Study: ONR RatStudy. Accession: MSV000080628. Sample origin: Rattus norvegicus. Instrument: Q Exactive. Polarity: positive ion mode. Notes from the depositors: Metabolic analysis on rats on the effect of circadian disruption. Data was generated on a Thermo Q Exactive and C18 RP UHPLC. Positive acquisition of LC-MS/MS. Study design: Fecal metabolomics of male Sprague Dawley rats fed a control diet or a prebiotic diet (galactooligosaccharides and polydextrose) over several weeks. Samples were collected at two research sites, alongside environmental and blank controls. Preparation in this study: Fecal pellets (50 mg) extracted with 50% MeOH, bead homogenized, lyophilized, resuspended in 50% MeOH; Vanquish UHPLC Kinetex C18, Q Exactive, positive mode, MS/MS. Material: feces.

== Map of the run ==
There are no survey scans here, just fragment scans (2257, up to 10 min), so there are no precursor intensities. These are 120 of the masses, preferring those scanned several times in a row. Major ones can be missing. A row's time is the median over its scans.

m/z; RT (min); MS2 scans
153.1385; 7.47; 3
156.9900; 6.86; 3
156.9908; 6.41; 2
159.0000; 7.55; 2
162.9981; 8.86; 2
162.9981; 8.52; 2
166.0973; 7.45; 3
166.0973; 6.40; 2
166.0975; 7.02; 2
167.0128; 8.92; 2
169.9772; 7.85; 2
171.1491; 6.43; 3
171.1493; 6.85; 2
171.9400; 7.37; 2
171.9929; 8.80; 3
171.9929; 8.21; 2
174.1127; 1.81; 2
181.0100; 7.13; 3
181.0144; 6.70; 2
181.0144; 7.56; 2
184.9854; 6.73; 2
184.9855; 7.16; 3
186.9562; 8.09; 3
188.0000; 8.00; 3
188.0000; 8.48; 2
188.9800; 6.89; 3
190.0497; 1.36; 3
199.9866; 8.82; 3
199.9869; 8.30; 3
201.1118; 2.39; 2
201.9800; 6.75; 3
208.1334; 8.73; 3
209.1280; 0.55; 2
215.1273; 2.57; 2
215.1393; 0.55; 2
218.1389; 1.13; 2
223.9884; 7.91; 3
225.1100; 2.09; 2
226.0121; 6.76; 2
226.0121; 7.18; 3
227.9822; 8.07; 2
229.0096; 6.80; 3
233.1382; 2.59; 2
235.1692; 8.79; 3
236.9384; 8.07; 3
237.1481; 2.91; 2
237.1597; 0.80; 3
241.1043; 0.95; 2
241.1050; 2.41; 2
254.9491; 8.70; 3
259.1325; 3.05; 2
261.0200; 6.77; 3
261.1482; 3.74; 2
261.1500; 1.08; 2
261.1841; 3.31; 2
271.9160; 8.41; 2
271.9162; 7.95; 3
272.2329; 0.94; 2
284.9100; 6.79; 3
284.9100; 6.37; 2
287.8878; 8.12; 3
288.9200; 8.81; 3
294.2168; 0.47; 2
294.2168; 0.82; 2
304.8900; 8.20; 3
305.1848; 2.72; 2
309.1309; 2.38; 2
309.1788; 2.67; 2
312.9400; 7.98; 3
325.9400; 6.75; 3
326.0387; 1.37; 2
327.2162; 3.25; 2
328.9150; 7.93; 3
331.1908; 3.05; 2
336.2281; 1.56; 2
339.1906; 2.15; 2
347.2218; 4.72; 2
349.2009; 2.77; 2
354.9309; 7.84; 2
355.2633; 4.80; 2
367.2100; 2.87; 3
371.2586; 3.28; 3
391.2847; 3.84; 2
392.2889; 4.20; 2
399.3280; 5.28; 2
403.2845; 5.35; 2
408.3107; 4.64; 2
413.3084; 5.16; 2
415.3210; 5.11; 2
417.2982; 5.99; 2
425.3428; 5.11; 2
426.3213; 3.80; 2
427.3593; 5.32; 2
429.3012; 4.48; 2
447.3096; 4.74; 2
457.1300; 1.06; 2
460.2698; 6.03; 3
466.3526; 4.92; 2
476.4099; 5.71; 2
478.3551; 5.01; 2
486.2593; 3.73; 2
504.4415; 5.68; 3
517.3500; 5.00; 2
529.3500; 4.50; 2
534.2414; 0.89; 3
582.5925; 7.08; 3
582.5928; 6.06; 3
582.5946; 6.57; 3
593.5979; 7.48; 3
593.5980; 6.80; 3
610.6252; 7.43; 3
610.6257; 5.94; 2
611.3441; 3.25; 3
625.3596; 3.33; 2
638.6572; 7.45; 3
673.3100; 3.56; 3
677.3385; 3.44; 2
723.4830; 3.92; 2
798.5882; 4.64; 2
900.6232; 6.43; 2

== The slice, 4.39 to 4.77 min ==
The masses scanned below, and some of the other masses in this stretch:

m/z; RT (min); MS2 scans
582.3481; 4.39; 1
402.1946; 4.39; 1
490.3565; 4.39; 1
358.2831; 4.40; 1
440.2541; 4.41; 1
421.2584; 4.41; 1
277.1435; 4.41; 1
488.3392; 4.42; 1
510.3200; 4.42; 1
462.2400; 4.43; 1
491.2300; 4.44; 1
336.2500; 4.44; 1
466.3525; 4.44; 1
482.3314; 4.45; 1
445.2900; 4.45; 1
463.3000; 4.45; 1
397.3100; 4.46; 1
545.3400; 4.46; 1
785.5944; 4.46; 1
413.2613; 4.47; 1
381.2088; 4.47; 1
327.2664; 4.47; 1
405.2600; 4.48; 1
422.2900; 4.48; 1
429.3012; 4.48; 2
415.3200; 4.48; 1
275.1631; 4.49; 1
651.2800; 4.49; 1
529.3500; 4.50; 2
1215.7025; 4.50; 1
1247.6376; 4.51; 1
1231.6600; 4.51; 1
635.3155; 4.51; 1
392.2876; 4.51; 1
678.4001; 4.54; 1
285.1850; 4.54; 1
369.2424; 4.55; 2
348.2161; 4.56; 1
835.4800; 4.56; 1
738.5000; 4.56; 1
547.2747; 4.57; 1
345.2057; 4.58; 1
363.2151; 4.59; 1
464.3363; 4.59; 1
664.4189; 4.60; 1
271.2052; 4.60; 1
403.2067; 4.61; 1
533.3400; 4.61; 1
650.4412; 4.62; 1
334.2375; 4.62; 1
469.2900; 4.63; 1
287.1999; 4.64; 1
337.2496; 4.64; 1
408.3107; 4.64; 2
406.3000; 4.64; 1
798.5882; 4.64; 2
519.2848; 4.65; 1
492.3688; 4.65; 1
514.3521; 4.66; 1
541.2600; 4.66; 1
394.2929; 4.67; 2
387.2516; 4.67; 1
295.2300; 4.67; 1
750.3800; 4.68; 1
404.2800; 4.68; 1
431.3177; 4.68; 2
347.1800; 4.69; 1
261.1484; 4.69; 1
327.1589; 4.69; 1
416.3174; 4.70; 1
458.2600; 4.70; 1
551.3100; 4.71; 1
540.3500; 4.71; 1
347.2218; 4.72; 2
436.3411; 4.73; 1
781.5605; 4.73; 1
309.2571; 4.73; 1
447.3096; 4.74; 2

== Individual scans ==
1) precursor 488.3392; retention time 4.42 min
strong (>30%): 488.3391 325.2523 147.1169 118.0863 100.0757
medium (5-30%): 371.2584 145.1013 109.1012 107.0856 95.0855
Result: Formula C29H45NO5 ([M+H]+), rings plus double bonds: 8. No structure assigned.
Assigned peaks:
- 95.0855 C7H11+
- 100.0757 C5H10NO+
- 107.0856 C8H11+
- 109.1012 C8H13+
- 118.0863 C5H12NO2+
- 145.1013 C11H13+
- 147.1169 C11H15+
- 325.2523 C23H33O+ (loss of C6H13NO4)
- 371.2584 C24H35O3+ (loss of C5H11NO2)
- 488.3391 precursor

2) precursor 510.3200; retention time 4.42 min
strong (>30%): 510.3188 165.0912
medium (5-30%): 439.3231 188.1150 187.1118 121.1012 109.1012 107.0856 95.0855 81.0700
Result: Appears at about the same time as scan 1, and the two masses fit one molecule, C29H45NO5, as [M+H]+ there and [M+Na]+ here. Without that clue: By mass alone: 109.1012 C8H13+, 107.0856 C8H11+, 95.0855 C7H11+, 81.0700 C6H9+. Tentative formulas, best first: C31H44NO5+ 0.28.

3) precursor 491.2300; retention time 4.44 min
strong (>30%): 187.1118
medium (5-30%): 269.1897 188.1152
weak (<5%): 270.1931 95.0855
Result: Ion formula probably C26H35O9+. (p = 0.55).
Assigned peaks:
- 95.0855 C7H11+
- 187.1118 C13H15O+
- 269.1897 C19H25O+

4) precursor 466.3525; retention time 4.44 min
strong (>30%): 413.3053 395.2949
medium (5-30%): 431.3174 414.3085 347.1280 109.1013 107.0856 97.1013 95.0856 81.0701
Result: Likely formula C27H44O5 ([M+NH4]+, ion C27H48NO5+). (p = 0.99).
Assigned peaks:
- 81.0701 C6H9+
- 95.0856 C7H11+
- 97.1013 C7H13+
- 107.0856 C8H11+
- 109.1013 C8H13+
- 395.2949 C27H39O2+
- 413.3053 C27H41O3+ (loss of 2 H2O + NH3)
- 431.3174 C27H43O4+ (loss of H2O + NH3)

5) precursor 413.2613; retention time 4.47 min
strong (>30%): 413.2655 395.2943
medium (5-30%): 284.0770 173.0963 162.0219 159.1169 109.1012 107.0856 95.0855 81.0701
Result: By mass alone: 159.1169 C12H15+, 109.1012 C8H13+, 107.0856 C8H11+, 95.0855 C7H11+, 81.0701 C6H9+.

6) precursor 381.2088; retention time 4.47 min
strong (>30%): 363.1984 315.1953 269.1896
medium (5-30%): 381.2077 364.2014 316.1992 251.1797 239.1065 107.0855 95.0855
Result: Ion formula probably C21H33O4S+. (p = 0.54).
Assigned peaks:
- 95.0855 C7H11+
- 107.0855 C8H11+
- 251.1797 C19H23+
- 269.1896 C19H25O+
- 315.1953 C20H27O3+
- 363.1984 C21H31O3S+ (loss of H2O)
- 381.2077 precursor

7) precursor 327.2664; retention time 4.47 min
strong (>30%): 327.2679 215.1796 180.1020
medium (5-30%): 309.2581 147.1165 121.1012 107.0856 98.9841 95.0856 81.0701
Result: Ion formula C23H35O+; adduct and structure open. (p = 0.93).
Structure candidates, most likely first:
- 0.13 CC(CC=O)C1CCC2C3CCC4CC(O)CCC4(C)C3CC(O)C12C as [M+H-2H2O]+ (in silico)
- 0.03 C=C=CC(O)C1CCC2C3CCC4CC(O)CCC4(C)C3CCC12C as [M+H-H2O]+
- 0.84 other
Assigned peaks:
- 81.0701 C6H9+
- 95.0856 C7H11+
- 107.0856 C8H11+
- 147.1165 C11H15+ (loss of C12H20O)
- 215.1796 C16H23+ (loss of C7H12O)
- 309.2581 C23H33+ (loss of H2O)
- 327.2679 precursor

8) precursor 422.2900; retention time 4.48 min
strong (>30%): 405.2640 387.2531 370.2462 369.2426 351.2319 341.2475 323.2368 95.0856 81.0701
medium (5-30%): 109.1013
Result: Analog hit: 12-Ketolithocholic acid | CC(CCC(=O)O)C1CCC2C3CCC4CC(O)CCC4(C)C3CC(=O)C12C | [M+NH4]+ | delta +13.9793 | +O -H2. Formula C24H36O5, [M+NH4]+. Treat the relationship as a lead only.
Assigned peaks:
- 81.0701 C6H9+
- 95.0856 C7H11+
- 109.1013 C8H13+
- 323.2368 C23H31O+
- 351.2319 C24H31O2+
- 369.2426 C24H33O3+ (loss of 2 H2O + NH3)
- 387.2531 C24H35O4+ (loss of H2O + NH3)
- 405.2640 C24H37O5+ (loss of NH3)

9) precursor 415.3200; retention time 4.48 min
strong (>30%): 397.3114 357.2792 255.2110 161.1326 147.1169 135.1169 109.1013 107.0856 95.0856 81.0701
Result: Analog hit: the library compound | CCOC(=O)CCC(C)C1CCC2C3CCC4CC(O)CCC4(C)C3CC(O)C12C | [M+H-H2O]+ | delta +12.0000 | +C. That gives C27H43O3+. Treat the relationship as a lead only.
Assigned peaks:
- 81.0701 C6H9+
- 95.0856 C7H11+
- 107.0856 C8H11+
- 109.1013 C8H13+
- 135.1169 C10H15+
- 147.1169 C11H15+
- 161.1326 C12H17+
- 255.2110 C19H27+ (loss of C8H16O3)
- 357.2792 C24H37O2+ (loss of C3H6O)
- 397.3114 C27H41O2+ (loss of H2O)

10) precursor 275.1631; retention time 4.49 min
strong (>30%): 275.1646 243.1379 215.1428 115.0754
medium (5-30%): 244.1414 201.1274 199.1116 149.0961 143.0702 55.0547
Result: Ion formula C17H23O3+; adduct and structure open. (p = 0.98).
Assigned peaks:
- 55.0547 C4H7+
- 115.0754 C6H11O2+ (loss of C11H12O)
- 143.0702 C7H11O3+ (loss of C10H12)
- 149.0961 C10H13O+ (loss of C7H10O2)
- 199.1116 C14H15O+ (loss of C3H8O2)
- 201.1274 C14H17O+ (loss of C3H6O2)
- 215.1428 C15H19O+ (loss of C2H4O2)
- 243.1379 C16H19O2+ (loss of CH4O)
- 275.1646 precursor

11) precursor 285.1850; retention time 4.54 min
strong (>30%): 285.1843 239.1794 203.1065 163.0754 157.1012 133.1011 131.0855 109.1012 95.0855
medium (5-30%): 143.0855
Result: Ion formula C19H25O2+; adduct and structure open. (p = 1.00).
Assigned peaks:
- 95.0855 C7H11+ (loss of C12H14O2)
- 109.1012 C8H13+ (loss of C11H12O2)
- 131.0855 C10H11+ (loss of C9H14O2)
- 133.1011 C10H13+ (loss of C9H12O2)
- 143.0855 C11H11+ (loss of C8H14O2)
- 157.1012 C12H13+ (loss of C7H12O2)
- 163.0754 C10H11O2+ (loss of C9H14)
- 203.1065 C13H15O2+ (loss of C6H10)
- 239.1794 C18H23+ (loss of CH2O2)
- 285.1843 precursor

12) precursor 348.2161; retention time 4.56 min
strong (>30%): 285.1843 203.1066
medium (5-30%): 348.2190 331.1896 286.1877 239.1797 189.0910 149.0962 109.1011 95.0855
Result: Likely formula C20H26O4 ([M+NH4]+, ion C20H30NO4+). (p = 0.95).
Structure candidates for C20H26O4 [M+NH4]+, most likely first:
- 0.36 CC(C(=O)O)c1ccc2c(c1)CCC1C(C)(C(=O)O)CCCC21C
- 0.64 other
Assigned peaks:
- 95.0855 C7H11+
- 109.1011 C8H13+
- 149.0962 C10H13O+ (loss of C10H17NO3)
- 189.0910 C12H13O2+ (loss of C8H17NO2)
- 203.1066 C13H15O2+ (loss of C7H15NO2)
- 239.1797 C18H23+ (loss of C2H7NO4)
- 285.1843 C19H25O2+ (loss of CH5NO2)
- 331.1896 C20H27O4+ (loss of NH3)
- 348.2190 precursor

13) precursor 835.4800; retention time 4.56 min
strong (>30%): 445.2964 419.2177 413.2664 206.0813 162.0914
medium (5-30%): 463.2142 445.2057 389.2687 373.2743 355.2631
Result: No annotation.

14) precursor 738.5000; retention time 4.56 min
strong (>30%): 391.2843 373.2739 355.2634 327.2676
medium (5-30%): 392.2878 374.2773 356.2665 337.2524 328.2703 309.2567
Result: Not annotated.

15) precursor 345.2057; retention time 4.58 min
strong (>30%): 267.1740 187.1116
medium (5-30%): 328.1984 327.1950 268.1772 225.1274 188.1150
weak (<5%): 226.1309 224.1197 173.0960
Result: Likely formula C21H28O4 ([M+H]+, ion C21H29O4+). (p = 0.96).
Structure candidates for C21H28O4 [M+H]+, most likely first:
- 0.14 COC(=O)C1(C)CCCC2(C)c3ccc(C(C)C)cc3C(=O)C(O)C12
- 0.06 Methyl 15-hydroxy-7-oxodehydroabietate, COC(=O)C1(C)CCCC2(C)c3ccc(C(C)(C)O)cc3C(=O)CC12
- 0.80 other
Assigned peaks:
- 173.0960 C12H13O+ (loss of C9H16O3)
- 187.1116 C13H15O+ (loss of C8H14O3)
- 225.1274 C16H17O+ (loss of C5H12O3)
- 267.1740 C19H23O+ (loss of C2H6O3)
- 327.1950 C21H27O3+ (loss of H2O)

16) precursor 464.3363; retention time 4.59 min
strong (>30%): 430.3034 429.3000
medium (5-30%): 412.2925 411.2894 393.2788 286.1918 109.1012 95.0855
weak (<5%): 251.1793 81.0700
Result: Likely formula C27H42O5 ([M+NH4]+, ion C27H46NO5+). (p = 0.73).
Assigned peaks:
- 81.0700 C6H9+
- 95.0855 C7H11+
- 109.1012 C8H13+
- 251.1793 C19H23+
- 393.2788 C27H37O2+
- 411.2894 C27H39O3+ (loss of 2 H2O + NH3)
- 429.3000 C27H41O4+ (loss of H2O + NH3)

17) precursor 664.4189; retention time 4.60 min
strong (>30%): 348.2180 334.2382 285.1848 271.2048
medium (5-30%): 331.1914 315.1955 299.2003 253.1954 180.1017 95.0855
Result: By mass alone: 95.0855 C7H11+. Tentative formulas, best first: C40H58NO7+ 0.12.

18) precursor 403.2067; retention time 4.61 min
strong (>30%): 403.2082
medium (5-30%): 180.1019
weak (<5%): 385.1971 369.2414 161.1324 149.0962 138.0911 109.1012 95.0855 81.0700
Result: Ion formula probably C21H32NaO6+. (p = 0.71).
Assigned peaks:
- 81.0700 C6H9+
- 95.0855 C7H11+
- 109.1012 C8H13+
- 149.0962 C10H13O+
- 161.1324 C12H17+
- 385.1971 C21H30NaO5+ (loss of H2O)
- 403.2082 precursor

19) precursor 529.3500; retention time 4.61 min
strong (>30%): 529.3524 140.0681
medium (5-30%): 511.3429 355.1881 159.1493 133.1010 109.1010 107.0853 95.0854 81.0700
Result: Likely formula C30H50O6 ([M+Na]+, ion C30H50NaO6+). This scan alone may not settle the call. (p = 0.90).
Assigned peaks:
- 81.0700 C6H9+
- 95.0854 C7H11+
- 107.0853 C8H11+
- 109.1010 C8H13+
- 133.1010 C10H13+
- 355.1881 C20H28NaO4+ (loss of C10H22O2)
- 511.3429 C30H48NaO5+ (loss of H2O)
- 529.3524 precursor

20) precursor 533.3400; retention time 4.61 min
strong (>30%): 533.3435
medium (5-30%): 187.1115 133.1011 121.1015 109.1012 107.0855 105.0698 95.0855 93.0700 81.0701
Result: By mass alone: 133.1011 C10H13+, 109.1012 C8H13+, 107.0855 C8H11+, 105.0698 C8H9+, 95.0855 C7H11+, 93.0700 C7H9+, 81.0701 C6H9+. Tentative formulas, best first: C30H49N2O4S+ 0.42; C26H49N2O9+ 0.09.

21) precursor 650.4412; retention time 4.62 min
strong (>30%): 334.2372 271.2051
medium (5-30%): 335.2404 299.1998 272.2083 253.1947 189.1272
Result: Ion formula probably C40H60NO6+. Another ion of the same compound would help confirm this. (p = 0.78).
Assigned peaks:
- 189.1272 C13H17O+
- 253.1947 C19H25+
- 271.2051 C19H27O+
- 299.1998 C20H27O2+
- 334.2372 C20H32NO3+

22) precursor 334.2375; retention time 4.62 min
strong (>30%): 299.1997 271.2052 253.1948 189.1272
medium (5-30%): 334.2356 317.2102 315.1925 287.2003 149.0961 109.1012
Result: Ion formula C20H32NO3+; adduct and structure open. (p = 1.00).
Assigned peaks:
- 109.1012 C8H13+
- 149.0961 C10H13O+ (loss of C10H19NO2)
- 189.1272 C13H17O+ (loss of C7H15NO2)
- 253.1948 C19H25+
- 271.2052 C19H27O+ (loss of CH5NO2)
- 287.2003 C19H27O2+ (loss of CH5NO)
- 299.1997 C20H27O2+ (loss of H2O + NH3)
- 317.2102 C20H29O3+ (loss of NH3)
- 334.2356 precursor

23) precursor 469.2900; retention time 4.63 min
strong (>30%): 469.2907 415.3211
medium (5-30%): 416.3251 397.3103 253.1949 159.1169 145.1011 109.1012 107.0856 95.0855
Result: Comes out with scan 16, and together they fit one molecule, C27H42O5, as [M+NH4]+ there and [M+Na]+ here. So this ion is probably C27H42NaO5+.
Assigned peaks:
- 95.0855 C7H11+
- 107.0856 C8H11+
- 109.1012 C8H13+
- 145.1011 C11H13+
- 159.1169 C12H15+
- 253.1949 C19H25+
- 469.2907 precursor

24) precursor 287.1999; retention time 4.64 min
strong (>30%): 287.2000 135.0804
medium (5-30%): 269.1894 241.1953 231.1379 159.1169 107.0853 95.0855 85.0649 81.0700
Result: Ion formula C19H27O2+; adduct and structure open. (p = 1.00).
Assigned peaks:
- 81.0700 C6H9+
- 85.0649 C5H9O+
- 95.0855 C7H11+ (loss of C12H16O2)
- 107.0853 C8H11+ (loss of C11H16O2)
- 135.0804 C9H11O+ (loss of C10H16O)
- 159.1169 C12H15+ (loss of C7H12O2)
- 231.1379 C15H19O2+ (loss of C4H8)
- 241.1953 C18H25+ (loss of CH2O2)
- 269.1894 C19H25O+ (loss of H2O)
- 287.2000 precursor

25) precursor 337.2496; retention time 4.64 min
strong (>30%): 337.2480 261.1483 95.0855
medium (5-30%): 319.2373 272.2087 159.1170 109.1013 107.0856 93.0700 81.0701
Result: Ion formula probably C22H34NaO+. May be an in-source fragment. (p = 0.88).
Assigned peaks:
- 81.0701 C6H9+
- 93.0700 C7H9+
- 95.0855 C7H11+
- 107.0856 C8H11+
- 109.1013 C8H13+
- 159.1170 C12H15+ (loss of C10H19NaO)
- 337.2480 precursor

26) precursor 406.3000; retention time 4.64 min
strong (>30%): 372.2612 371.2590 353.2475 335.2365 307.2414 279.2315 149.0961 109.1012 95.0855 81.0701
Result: By mass alone: 109.1012 C8H13+, 95.0855 C7H11+, 81.0701 C6H9+.

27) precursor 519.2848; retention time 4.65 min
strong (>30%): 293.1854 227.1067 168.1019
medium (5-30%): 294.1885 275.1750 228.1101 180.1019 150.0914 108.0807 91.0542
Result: By mass alone: 108.0807 C7H10N+, 91.0542 C7H7+.

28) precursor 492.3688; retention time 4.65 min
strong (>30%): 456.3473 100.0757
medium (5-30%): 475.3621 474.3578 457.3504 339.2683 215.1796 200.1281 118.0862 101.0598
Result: Likely Val-DCA, CC(C)C(NC(=O)CCC(C)C1CCC2C3CCC4CC(O)CCC4(C)C3CC(O)C12C)C(=O)O or a close isomer (C29H49NO5, [M+H]+). (p = 0.72).
Assigned peaks:
- 100.0757 C5H10NO+
- 101.0598 C5H9O2+
- 118.0862 C5H12NO2+
- 200.1281 C10H18NO3+
- 215.1796 C16H23+
- 456.3473 C29H46NO3+ (loss of 2 H2O)
- 474.3578 C29H48NO4+ (loss of H2O)

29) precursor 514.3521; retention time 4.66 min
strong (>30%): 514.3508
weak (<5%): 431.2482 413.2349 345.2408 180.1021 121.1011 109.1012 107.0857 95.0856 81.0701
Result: Appears at about the same time as scan 28, and the two masses fit one molecule, C29H49NO5, as [M+H]+ there and [M+Na]+ here. From this scan alone: Ion formula probably C31H48NO5+. Another ion of the same compound would help confirm this. (p = 0.82).
Assigned peaks:
- 81.0701 C6H9+
- 95.0856 C7H11+
- 107.0857 C8H11+
- 109.1012 C8H13+
- 180.1021 C10H14NO2+
- 345.2408 C22H33O3+ (loss of C9H15NO2)
- 413.2349 C25H33O5+ (loss of C6H15N)
- 514.3508 precursor

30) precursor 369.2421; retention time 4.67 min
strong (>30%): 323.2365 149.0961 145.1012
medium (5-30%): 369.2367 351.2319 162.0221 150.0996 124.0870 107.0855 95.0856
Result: Appears at about the same time as scan 8, and the two masses fit one molecule, C24H36O5, as [M+NH4]+ there and [M+H-2H2O]+ here. That would make the ion C24H33O3+.
Assigned peaks:
- 95.0856 C7H11+
- 107.0855 C8H11+
- 145.1012 C11H13+
- 149.0961 C10H13O+
- 323.2365 C23H31O+ (loss of CH2O2)
- 351.2319 C24H31O2+ (loss of H2O)

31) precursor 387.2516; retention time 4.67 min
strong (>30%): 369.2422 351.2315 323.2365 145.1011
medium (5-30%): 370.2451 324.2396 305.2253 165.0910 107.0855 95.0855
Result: Ion formula C24H35O4+; adduct and structure open. (p = 1.00).
Structure candidates, most likely first:
- 0.08 3a-7,12-diketo-cholanic-acid, CC(CCC(=O)O)C1CCC2C3C(=O)CC4CC(O)CCC4(C)C3CC(=O)C12C as [M+H-H2O]+
- 0.08 3,12-Dioxo-5beta-chol-7-en-24-oic Acid, CC(CCC(=O)O)C1CCC2C3=CCC4CC(=O)CCC4(C)C3CC(=O)C21C as [M+H]+
- 0.84 other
Assigned peaks:
- 95.0855 C7H11+
- 107.0855 C8H11+
- 145.1011 C11H13+
- 165.0910 C10H13O2+
- 305.2253 C23H29+
- 323.2365 C23H31O+ (loss of CH2O2 + H2O)
- 351.2315 C24H31O2+ (loss of 2 H2O)
- 369.2422 C24H33O3+ (loss of H2O)

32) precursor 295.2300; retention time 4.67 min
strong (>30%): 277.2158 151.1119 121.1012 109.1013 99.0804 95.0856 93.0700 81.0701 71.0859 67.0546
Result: By mass alone: 95.0856 C7H11+, 93.0700 C7H9+, 81.0701 C6H9+, 71.0859 C5H11+, 67.0546 C5H7+.

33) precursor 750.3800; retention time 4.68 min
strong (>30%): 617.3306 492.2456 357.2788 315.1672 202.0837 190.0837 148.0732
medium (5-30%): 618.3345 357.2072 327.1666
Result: Unassigned.

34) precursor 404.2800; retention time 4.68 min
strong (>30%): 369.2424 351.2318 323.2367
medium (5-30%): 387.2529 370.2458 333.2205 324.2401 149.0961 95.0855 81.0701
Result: Ion formula C24H38NO4+; adduct and structure open. (p = 1.00).
Assigned peaks:
- 81.0701 C6H9+
- 95.0855 C7H11+
- 149.0961 C10H13O+
- 323.2367 C23H31O+
- 333.2205 C24H29O+
- 351.2318 C24H31O2+ (loss of 2 H2O + NH3)
- 369.2424 C24H33O3+ (loss of H2O + NH3)
- 387.2529 C24H35O4+ (loss of NH3)

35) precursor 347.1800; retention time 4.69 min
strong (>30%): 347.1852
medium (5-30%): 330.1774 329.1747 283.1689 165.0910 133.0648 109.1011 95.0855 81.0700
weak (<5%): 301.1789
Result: By mass alone: 109.1011 C8H13+, 95.0855 C7H11+, 81.0700 C6H9+.

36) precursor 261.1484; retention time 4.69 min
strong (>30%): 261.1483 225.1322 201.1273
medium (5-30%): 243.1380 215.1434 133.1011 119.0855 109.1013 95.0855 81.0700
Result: Likely formula C16H20O3 ([M+H]+, ion C16H21O3+). (p = 0.80).
Assigned peaks:
- 81.0700 C6H9+ (loss of C10H12O3)
- 95.0855 C7H11+ (loss of C9H10O3)
- 109.1013 C8H13+ (loss of C8H8O3)
- 119.0855 C9H11+ (loss of C7H10O3)
- 133.1011 C10H13+ (loss of C6H8O3)
- 201.1273 C14H17O+ (loss of C2H4O2)
- 215.1434 C15H19O+ (loss of CH2O2)
- 243.1380 C16H19O2+ (loss of H2O)
- 261.1483 precursor

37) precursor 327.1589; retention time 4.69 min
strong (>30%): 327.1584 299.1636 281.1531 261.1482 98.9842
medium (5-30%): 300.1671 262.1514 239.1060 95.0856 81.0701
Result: Ion formula probably C20H23O4+. (p = 0.70).
Assigned peaks:
- 81.0701 C6H9+
- 95.0856 C7H11+
- 239.1060 C16H15O2+ (loss of C4H8O2)
- 261.1482 C16H21O3+ (loss of C4H2O)
- 281.1531 C19H21O2+ (loss of CH2O2)
- 299.1636 C19H23O3+ (loss of CO)
- 327.1584 precursor

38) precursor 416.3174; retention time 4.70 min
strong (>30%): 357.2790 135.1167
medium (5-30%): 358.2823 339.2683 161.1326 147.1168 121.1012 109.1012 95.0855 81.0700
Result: Ion formula C26H42NO3+; adduct and structure open. (p = 0.96). Class: Steroids and steroid derivatives.
Assigned peaks:
- 81.0700 C6H9+
- 95.0855 C7H11+
- 109.1012 C8H13+
- 135.1167 C10H15+
- 147.1168 C11H15+
- 161.1326 C12H17+
- 339.2683 C24H35O+ (loss of C2H7NO2)
- 357.2790 C24H37O2+ (loss of C2H5NO)

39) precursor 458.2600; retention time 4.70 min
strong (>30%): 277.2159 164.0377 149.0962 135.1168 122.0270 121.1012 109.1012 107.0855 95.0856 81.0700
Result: Likely formula C23H39NO6S ([M+H]+, ion C23H40NO6S+). (p = 0.87).
Structure candidates for C23H39NO6S [M+H]+, most likely first:
- 0.13 CCCCCC=CC(CC(=O)CCCCCCCC(=O)O)SCC(NC(C)=O)C(=O)O (in silico)
- 0.87 other
Assigned peaks:
- 81.0700 C6H9+
- 95.0856 C7H11+
- 107.0855 C8H11+
- 109.1012 C8H13+
- 122.0270 C3H8NO2S+
- 135.1168 C10H15+
- 149.0962 C10H13O+
- 164.0377 C5H10NO3S+
- 277.2159 C18H29O2+ (loss of C5H11NO4S)

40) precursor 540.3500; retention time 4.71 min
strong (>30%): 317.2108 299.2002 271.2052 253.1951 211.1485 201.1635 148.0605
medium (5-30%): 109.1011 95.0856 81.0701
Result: By mass alone: 109.1011 C8H13+, 95.0856 C7H11+, 81.0701 C6H9+.

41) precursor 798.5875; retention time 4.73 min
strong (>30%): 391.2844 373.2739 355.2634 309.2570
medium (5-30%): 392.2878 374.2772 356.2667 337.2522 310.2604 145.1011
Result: Likely 12-Ketolithocholic acid, CC(CCC(=O)O)C1CCC2C3CCC4CC(O)CCC4(C)C3CC(=O)C12C or a close isomer (C24H38O4, [2M+NH4]+). (p = 0.78). Class: Steroids and steroid derivatives. Another ion of the same compound would help confirm this.
Assigned peaks:
- 145.1011 C11H13+
- 309.2570 C23H33+
- 337.2522 C24H33O+
- 355.2634 C24H35O2+
- 373.2739 C24H37O3+
- 391.2844 C24H39O4+

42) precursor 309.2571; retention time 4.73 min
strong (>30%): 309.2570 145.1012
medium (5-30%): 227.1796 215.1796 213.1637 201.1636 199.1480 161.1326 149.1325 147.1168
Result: Ion formula probably C23H33+. May be an in-source fragment. (p = 0.87).
Assigned peaks:
- 145.1012 C11H13+ (loss of C12H20)
- 147.1168 C11H15+ (loss of C12H18)
- 149.1325 C11H17+ (loss of C12H16)
- 161.1326 C12H17+ (loss of C11H16)
- 199.1480 C15H19+ (loss of C8H14)
- 201.1636 C15H21+ (loss of C8H12)
- 213.1637 C16H21+ (loss of C7H12)
- 215.1796 C16H23+ (loss of C7H10)
- 227.1796 C17H23+ (loss of C6H10)
- 309.2570 precursor

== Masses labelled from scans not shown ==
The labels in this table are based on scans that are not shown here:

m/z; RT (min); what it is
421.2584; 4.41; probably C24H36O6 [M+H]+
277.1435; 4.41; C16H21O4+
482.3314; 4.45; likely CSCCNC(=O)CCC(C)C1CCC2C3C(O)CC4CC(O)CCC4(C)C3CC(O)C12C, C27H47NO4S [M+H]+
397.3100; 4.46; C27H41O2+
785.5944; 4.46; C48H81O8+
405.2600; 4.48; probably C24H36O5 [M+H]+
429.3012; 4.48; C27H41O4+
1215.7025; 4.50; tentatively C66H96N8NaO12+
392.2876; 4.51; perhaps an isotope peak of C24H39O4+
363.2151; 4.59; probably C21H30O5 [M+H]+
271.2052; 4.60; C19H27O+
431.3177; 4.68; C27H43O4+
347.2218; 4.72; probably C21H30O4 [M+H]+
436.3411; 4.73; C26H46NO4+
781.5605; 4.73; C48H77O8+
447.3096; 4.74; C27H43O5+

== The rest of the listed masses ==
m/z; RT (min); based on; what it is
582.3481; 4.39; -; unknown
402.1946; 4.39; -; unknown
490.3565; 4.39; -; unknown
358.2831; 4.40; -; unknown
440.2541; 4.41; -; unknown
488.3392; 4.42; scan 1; probably C29H45NO5 [M+H]+
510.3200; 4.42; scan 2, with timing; probably [M+Na]+ of the molecule that gives 488.3392 (C29H45NO5)
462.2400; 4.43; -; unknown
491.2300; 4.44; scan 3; tentatively C26H35O9+
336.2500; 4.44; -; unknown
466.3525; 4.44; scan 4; probably C27H44O5 [M+NH4]+
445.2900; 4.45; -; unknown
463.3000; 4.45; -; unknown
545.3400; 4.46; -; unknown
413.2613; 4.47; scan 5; unknown
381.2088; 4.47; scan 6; tentatively C21H33O4S+
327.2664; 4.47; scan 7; C23H35O+
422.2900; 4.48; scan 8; probably C24H36O5 [M+NH4]+
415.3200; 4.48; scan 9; C27H43O3+
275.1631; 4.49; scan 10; C17H23O3+
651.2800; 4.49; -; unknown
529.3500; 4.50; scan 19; probably C30H50O6 [M+Na]+
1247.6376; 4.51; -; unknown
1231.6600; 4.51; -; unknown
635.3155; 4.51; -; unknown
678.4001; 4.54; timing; probably [2M+NH4]+ of the molecule that gives 348.2161 (C20H26O4)
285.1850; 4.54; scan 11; C19H25O2+
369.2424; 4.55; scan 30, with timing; probably [M+H-2H2O]+ of the molecule that gives 422.2900 (C24H36O5)
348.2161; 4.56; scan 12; probably C20H26O4 [M+NH4]+
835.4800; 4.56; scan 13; unknown
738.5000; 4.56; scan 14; unknown
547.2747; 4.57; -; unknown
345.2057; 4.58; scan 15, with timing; probably [M+H-H2O]+ of the molecule that gives 363.2151 (C21H30O5)
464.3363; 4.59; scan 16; probably C27H42O5 [M+NH4]+
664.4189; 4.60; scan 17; unknown
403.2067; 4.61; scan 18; tentatively C21H32NaO6+
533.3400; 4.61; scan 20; unknown
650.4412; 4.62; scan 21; tentatively C40H60NO6+
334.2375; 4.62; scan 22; C20H32NO3+
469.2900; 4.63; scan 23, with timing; probably [M+Na]+ of the molecule that gives 464.3363 (C27H42O5)
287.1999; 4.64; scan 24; C19H27O2+
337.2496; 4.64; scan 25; tentatively C22H34NaO+
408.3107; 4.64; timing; probably [M+NH4]+ of the molecule that gives 798.5882 (likely 12-Ketolithocholic acid or an isomer)
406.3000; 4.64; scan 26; unknown
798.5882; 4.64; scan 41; likely 12-Ketolithocholic acid or an isomer, C24H38O4 [2M+NH4]+
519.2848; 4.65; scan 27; unknown
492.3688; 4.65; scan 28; likely Val-DCA or an isomer, C29H49NO5 [M+H]+
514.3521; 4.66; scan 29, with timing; tentatively C31H48NO5+, though it may just be [M+Na]+ of the molecule that gives 492.3688 (likely Val-DCA or an isomer)
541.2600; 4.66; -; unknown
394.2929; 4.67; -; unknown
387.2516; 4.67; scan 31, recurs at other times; C24H35O4+ (perhaps background, or a peak's tail)
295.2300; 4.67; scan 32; unknown
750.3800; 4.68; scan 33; unknown
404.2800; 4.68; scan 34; C24H38NO4+
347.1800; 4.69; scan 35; unknown
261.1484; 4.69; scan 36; probably C16H20O3 [M+H]+
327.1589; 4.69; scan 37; tentatively C20H23O4+
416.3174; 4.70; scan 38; C26H42NO3+
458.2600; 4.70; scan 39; probably C23H39NO6S [M+H]+
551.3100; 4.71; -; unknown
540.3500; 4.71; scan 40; unknown
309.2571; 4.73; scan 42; tentatively C23H33+

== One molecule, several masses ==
- At 4.42 min, 2 masses probably come from one molecule, C29H45NO5: 488.3392 [M+H]+ and 510.3200 [M+Na]+.
- At 4.48 min, 2 masses probably come from one molecule, C24H36O5: 422.2900 [M+NH4]+ and 369.2424 [M+H-2H2O]+.
- At 4.56 min, 2 masses probably come from one molecule, C20H26O4: 348.2161 [M+NH4]+ and 678.4001 [2M+NH4]+.
- At 4.59 min, 2 masses probably come from one molecule, C21H30O5: 363.2151 [M+H]+ and 345.2057 [M+H-H2O]+.
- At 4.59 min, 2 masses probably come from one molecule, C27H42O5: 464.3363 [M+NH4]+ and 469.2900 [M+Na]+.
- At 4.64 min, 2 masses probably come from one molecule, likely 12-Ketolithocholic acid or an isomer (C24H38O4): 798.5882 [2M+NH4]+ and 408.3107 [M+NH4]+.